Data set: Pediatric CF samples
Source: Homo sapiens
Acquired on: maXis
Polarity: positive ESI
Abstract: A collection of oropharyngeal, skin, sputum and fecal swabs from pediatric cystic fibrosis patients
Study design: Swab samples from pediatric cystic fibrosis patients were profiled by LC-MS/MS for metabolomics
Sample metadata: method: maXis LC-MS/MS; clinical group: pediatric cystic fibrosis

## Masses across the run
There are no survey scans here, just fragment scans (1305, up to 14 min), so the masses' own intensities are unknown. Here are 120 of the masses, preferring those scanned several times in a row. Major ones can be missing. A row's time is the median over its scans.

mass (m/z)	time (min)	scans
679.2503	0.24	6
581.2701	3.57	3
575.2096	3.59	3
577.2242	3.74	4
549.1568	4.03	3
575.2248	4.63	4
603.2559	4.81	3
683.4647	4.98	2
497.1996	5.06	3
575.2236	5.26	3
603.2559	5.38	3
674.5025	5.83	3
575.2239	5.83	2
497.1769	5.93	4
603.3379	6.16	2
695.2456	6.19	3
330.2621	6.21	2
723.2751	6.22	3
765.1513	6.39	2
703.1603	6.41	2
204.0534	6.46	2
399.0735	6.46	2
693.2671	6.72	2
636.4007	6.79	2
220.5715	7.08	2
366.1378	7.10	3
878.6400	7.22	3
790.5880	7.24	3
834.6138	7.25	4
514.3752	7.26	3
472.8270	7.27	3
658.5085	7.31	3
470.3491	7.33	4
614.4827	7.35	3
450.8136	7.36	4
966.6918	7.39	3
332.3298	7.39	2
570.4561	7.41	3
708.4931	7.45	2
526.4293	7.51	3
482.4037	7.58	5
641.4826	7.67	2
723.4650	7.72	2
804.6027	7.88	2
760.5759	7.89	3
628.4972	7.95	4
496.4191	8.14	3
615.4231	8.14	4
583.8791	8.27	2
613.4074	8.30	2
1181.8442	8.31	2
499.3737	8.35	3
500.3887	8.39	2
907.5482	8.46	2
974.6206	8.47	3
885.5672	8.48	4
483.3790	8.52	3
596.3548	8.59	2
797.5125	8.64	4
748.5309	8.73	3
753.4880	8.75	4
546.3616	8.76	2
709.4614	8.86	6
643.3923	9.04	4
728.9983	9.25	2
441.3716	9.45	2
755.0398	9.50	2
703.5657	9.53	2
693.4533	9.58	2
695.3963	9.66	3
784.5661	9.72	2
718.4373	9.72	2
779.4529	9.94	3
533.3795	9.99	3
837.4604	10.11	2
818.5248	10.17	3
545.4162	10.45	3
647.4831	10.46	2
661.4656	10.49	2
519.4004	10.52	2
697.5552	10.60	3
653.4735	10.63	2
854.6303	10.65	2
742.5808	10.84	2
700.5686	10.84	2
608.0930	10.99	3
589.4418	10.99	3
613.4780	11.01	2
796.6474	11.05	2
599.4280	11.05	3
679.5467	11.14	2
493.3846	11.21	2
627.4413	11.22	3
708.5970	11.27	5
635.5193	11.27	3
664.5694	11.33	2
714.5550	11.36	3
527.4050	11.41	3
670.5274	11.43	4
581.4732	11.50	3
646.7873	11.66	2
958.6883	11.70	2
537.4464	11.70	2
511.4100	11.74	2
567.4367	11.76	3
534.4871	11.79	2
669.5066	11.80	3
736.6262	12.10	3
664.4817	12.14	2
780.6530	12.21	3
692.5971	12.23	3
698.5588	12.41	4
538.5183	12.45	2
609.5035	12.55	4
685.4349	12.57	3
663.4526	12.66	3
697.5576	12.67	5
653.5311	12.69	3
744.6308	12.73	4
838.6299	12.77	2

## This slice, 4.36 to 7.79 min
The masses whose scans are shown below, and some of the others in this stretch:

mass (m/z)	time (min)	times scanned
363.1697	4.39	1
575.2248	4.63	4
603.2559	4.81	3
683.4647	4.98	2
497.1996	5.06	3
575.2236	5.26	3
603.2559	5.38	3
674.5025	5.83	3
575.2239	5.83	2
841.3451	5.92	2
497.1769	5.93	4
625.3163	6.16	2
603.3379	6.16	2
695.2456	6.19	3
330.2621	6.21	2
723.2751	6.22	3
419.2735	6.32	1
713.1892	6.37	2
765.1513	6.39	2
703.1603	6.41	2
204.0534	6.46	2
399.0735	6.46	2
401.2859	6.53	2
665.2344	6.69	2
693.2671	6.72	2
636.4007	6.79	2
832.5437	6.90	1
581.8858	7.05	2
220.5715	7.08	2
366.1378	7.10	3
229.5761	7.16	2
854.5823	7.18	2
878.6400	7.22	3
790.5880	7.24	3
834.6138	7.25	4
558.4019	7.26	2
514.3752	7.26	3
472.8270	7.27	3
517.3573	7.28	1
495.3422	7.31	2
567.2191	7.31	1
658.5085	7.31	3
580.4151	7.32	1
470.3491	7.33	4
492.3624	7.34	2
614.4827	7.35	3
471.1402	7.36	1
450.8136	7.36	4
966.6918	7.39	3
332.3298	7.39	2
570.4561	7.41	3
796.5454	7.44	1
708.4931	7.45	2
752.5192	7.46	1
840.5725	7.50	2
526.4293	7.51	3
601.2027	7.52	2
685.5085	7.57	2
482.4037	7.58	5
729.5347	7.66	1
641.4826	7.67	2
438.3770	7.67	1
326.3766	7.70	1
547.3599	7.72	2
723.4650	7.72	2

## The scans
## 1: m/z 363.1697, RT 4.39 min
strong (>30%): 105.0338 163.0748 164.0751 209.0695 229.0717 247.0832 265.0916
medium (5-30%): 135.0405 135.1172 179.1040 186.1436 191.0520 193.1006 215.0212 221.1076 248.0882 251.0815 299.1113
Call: C22H23N2O3+; most likely C22H22N2O3 as [M+H]+. No structure assigned. Some main peaks are unassigned, so the spectrum may be mixed.

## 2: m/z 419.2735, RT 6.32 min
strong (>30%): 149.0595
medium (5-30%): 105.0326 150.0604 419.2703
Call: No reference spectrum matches. Ranked ion formulas (unconfirmed): C20H39N2O7+, score 0.20.

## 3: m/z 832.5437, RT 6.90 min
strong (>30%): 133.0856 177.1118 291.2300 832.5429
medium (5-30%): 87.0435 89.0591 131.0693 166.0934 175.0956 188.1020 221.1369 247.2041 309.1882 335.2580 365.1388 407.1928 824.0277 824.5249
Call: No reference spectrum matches. Formula: undetermined. By mass alone: 133.0856 C6H13O3+, 89.0591 C4H9O2+, 87.0435 C4H7O2+.

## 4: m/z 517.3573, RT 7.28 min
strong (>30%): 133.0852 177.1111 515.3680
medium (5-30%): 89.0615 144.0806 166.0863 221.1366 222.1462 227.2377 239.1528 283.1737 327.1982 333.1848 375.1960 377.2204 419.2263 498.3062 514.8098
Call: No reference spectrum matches. Formula: undetermined. By mass alone: 166.0863 C9H12NO2+, 144.0806 C10H10N+.

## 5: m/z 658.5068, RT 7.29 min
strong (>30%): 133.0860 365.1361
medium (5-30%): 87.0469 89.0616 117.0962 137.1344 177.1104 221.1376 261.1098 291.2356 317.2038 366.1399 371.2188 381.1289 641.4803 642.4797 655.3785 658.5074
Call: Assigned ions: 221.1376 C10H21O5+, 133.0860 C6H13O3+. C33H72NO11+; most likely C33H68O11 as [M+NH4]+. No structure assigned.

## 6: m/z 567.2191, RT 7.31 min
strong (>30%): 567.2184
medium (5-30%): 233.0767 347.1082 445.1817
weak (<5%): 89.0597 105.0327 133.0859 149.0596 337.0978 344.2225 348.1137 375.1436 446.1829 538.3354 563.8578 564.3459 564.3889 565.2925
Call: C29H36NaO10+; most likely C29H36O10 as [M+Na]+. No structure assigned. (p = 0.79)

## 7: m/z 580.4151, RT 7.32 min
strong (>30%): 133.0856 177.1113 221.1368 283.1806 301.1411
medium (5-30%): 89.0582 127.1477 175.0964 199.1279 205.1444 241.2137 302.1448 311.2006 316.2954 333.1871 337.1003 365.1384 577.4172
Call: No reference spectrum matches. Formula: undetermined. By mass alone: 133.0856 C6H13O3+, 127.1477 C9H19+.

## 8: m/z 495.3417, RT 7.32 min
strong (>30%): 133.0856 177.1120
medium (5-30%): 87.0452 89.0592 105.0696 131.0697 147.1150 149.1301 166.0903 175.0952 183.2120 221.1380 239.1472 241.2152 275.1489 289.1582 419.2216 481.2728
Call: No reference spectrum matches. Ranked ion formulas (unconfirmed): C27H47N2O6+, score 0.30; C25H52O7P+, score 0.24. By mass alone: 133.0856 C6H13O3+, 105.0696 C8H9+, 89.0592 C4H9O2+.

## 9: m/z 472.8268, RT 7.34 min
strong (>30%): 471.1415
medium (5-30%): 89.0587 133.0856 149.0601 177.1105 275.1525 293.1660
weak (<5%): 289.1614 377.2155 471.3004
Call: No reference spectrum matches. Formula: undetermined. By mass alone: 133.0856 C6H13O3+, 89.0587 C4H9O2+.

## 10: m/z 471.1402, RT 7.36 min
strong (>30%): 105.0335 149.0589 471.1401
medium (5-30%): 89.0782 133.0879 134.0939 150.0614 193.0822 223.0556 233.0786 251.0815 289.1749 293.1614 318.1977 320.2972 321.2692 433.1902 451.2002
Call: C23H28KO8+; most likely C23H28O8 as [M+K]+. No structure assigned. A better scan would help confirm this. (p = 0.82)

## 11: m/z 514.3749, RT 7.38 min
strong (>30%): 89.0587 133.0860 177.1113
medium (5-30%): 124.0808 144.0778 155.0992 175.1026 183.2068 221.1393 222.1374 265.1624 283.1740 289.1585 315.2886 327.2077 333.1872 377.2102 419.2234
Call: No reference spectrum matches. Formula: undetermined. By mass alone: 133.0860 C6H13O3+, 89.0587 C4H9O2+.

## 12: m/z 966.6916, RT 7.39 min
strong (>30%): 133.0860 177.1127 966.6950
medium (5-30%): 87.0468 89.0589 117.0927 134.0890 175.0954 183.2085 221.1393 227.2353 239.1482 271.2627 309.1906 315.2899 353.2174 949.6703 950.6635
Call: Tentative composition C47H100NO18+. (p = 0.55)

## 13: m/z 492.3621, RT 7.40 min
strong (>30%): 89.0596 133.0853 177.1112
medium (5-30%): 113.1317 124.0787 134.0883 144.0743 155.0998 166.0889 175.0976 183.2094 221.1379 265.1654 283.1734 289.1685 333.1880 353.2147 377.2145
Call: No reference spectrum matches. Formula: undetermined. By mass alone: 113.1317 C8H17+, 89.0596 C4H9O2+.

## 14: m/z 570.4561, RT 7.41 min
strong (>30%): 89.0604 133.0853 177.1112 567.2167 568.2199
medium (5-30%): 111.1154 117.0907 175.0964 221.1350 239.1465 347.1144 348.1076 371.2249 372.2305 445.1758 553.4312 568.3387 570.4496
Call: Assigned ions: 553.4312 C29H61O9+, 371.2249 C16H35O9+, 177.1112 C8H17O4+, 133.0853 C6H13O3+, 117.0907 C6H13O2+, 89.0604 C4H9O2+. Tentatively CCCCCCCCCCCCCOCCOCCOCCOCCOCCOCCOCCOCCO or a related isomer (C29H60O9, [M+NH4]+). (p = 0.50).
Possible structures for C29H60O9 [M+NH4]+ (probability): CCCCCCCCCCCCCOCCOCCOCCOCCOCCOCCOCCOCCO: 0.41 | CC(C)CCCCCCCCCCOCCOCCOCCOCCOCCOCCOCCOCCO: 0.05 | none of these: 0.54

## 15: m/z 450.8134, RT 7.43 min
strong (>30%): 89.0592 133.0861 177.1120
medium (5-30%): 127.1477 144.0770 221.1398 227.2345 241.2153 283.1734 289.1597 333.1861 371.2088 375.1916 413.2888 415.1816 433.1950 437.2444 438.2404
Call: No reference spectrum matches. Formula: undetermined. By mass alone: 133.0861 C6H13O3+, 127.1477 C9H19+, 89.0592 C4H9O2+.

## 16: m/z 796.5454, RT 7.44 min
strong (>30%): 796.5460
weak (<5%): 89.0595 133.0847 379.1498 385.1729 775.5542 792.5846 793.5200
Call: Tentative composition C44H79NO9P+. A better scan would help confirm this. (p = 0.74)

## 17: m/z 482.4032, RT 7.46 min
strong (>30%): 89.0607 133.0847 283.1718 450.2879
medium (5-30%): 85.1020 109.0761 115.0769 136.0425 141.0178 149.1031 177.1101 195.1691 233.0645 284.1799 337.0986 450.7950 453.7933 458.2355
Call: Composition C25H56NO7+; not identified further. A better scan would help confirm this. Some main peaks are unassigned, so the spectrum may be mixed.

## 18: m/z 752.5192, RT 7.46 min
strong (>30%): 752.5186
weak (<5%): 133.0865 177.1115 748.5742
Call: Tentative composition C42H75NO8P+. A better scan would help confirm this. (p = 0.81)

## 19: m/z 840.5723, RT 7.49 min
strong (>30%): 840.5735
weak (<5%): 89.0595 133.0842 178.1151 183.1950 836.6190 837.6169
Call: Tentative composition C46H83NO10P+. A better scan would help confirm this.

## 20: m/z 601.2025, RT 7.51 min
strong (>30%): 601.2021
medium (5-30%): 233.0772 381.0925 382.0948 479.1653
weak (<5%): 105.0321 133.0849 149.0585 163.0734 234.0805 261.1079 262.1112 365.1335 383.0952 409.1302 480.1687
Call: Tentative composition C32H34NaO10+. A better scan would help confirm this. (p = 0.80)

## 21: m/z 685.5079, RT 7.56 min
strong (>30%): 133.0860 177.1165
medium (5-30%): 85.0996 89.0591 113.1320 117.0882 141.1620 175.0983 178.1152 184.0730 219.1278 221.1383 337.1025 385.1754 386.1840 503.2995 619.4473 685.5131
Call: Tentative composition C35H73O12+. (p = 0.65).
Possible structures for C35H72O12 [M+H]+ (probability): CCCCCCCCCCCCCOCCOCCOCCOCCOCCOCCOCCOCCOCCOCCOCCO: 0.13 | none of these: 0.87

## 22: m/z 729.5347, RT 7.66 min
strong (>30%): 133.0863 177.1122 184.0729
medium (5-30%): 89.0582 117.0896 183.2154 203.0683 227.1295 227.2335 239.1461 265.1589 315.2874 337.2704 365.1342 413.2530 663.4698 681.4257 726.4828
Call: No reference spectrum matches. Formula: undetermined. By mass alone: 133.0863 C6H13O3+.

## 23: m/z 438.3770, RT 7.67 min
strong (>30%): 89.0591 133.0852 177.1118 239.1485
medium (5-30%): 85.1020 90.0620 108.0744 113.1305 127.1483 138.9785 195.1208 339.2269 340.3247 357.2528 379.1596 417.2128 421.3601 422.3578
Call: Tentative composition C23H52NO6+. (p = 0.69).
Possible structures for C23H48O6 [M+NH4]+ (probability): 2-[2-[2-[2-(2-tridecoxyethoxy)ethoxy]ethoxy]ethoxy]ethanol, CCCCCCCCCCCCCOCCOCCOCCOCCOCCO: 0.38 | CCCCCCCCCC(CCC)OCCOCCOCCOCCOCCO: 0.03 | none of these: 0.59

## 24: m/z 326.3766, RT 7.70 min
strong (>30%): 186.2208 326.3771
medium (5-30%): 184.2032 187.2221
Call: Tentatively Didecyl-dimethylammonium, CCCCCCCCCC[N+](C)(C)CCCCCCCCCC or a related isomer (C22H48N, [M]+). A better scan would help confirm this. (p = 0.52)

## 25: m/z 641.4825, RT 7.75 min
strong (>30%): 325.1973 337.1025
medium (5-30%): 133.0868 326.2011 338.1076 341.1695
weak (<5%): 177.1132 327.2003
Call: Composition C33H69O11+; not identified further. A better scan would help confirm this.

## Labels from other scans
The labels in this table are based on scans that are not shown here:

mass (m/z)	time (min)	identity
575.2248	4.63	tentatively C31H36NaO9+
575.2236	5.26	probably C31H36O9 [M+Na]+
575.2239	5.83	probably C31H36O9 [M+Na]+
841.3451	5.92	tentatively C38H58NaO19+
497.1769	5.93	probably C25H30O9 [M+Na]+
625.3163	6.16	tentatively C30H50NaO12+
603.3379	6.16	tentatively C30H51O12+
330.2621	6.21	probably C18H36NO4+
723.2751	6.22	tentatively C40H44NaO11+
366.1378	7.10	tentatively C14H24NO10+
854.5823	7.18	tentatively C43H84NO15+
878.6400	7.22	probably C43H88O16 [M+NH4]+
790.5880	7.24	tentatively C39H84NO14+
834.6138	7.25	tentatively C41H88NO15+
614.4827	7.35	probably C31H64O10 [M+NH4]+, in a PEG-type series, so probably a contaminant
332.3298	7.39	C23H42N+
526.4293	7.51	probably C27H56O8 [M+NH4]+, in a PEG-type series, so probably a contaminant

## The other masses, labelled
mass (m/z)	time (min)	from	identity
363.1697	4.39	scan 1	probably C22H22N2O3 [M+H]+ (the spectrum may be mixed)
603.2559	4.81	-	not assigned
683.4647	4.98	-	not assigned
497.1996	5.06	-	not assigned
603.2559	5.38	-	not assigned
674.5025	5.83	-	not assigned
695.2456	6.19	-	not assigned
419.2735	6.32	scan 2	not assigned
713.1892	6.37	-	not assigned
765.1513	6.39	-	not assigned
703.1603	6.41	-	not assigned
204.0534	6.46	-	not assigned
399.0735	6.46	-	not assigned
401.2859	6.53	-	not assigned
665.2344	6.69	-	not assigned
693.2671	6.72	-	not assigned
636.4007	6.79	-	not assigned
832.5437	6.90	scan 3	not assigned
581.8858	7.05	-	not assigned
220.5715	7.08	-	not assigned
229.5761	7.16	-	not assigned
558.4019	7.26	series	likely a PEG-type polymer or detergent, one of a series with steps of C2H4O
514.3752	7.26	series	likely a PEG-type polymer or detergent, one of a series with steps of C2H4O
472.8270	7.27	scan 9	not assigned
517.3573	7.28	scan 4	not assigned
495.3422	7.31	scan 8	not assigned
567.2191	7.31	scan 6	probably C29H36O10 [M+Na]+
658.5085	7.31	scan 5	probably C33H68O11 [M+NH4]+, in a PEG-type series, so probably a contaminant
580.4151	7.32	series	likely a PEG-type polymer or detergent, one of a series with steps of C2H4O
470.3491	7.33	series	likely a PEG-type polymer or detergent, one of a series with steps of C2H4O
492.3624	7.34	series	likely a PEG-type polymer or detergent, one of a series with steps of C2H4O
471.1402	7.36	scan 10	probably C23H28O8 [M+K]+
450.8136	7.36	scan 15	not assigned
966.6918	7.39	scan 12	tentatively C47H100NO18+
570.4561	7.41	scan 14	tentatively CCCCCCCCCCCCCOCCOCCOCCOCCOCCOCCOCCOCCO or an isomer, C29H60O9 [M+NH4]+, usually a lab contaminant
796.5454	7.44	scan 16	tentatively C44H79NO9P+
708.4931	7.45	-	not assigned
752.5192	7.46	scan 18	tentatively C42H75NO8P+
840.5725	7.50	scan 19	tentatively C46H83NO10P+
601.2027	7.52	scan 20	tentatively C32H34NaO10+
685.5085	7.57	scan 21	tentatively C35H73O12+
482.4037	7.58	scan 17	probably C25H56NO7+ (the spectrum may be mixed), in a PEG-type series, so probably a contaminant
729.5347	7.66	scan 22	not assigned
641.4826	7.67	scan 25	probably C33H69O11+
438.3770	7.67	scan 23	tentatively C23H52NO6+, in a PEG-type series, so probably a contaminant
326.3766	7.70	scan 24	tentatively Didecyl-dimethylammonium or an isomer, C22H48N [M]+, usually a lab contaminant
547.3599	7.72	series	likely a PEG-type polymer or detergent, one of a series with steps of C2H4O
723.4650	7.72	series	likely a PEG-type polymer or detergent, one of a series with steps of C2H4O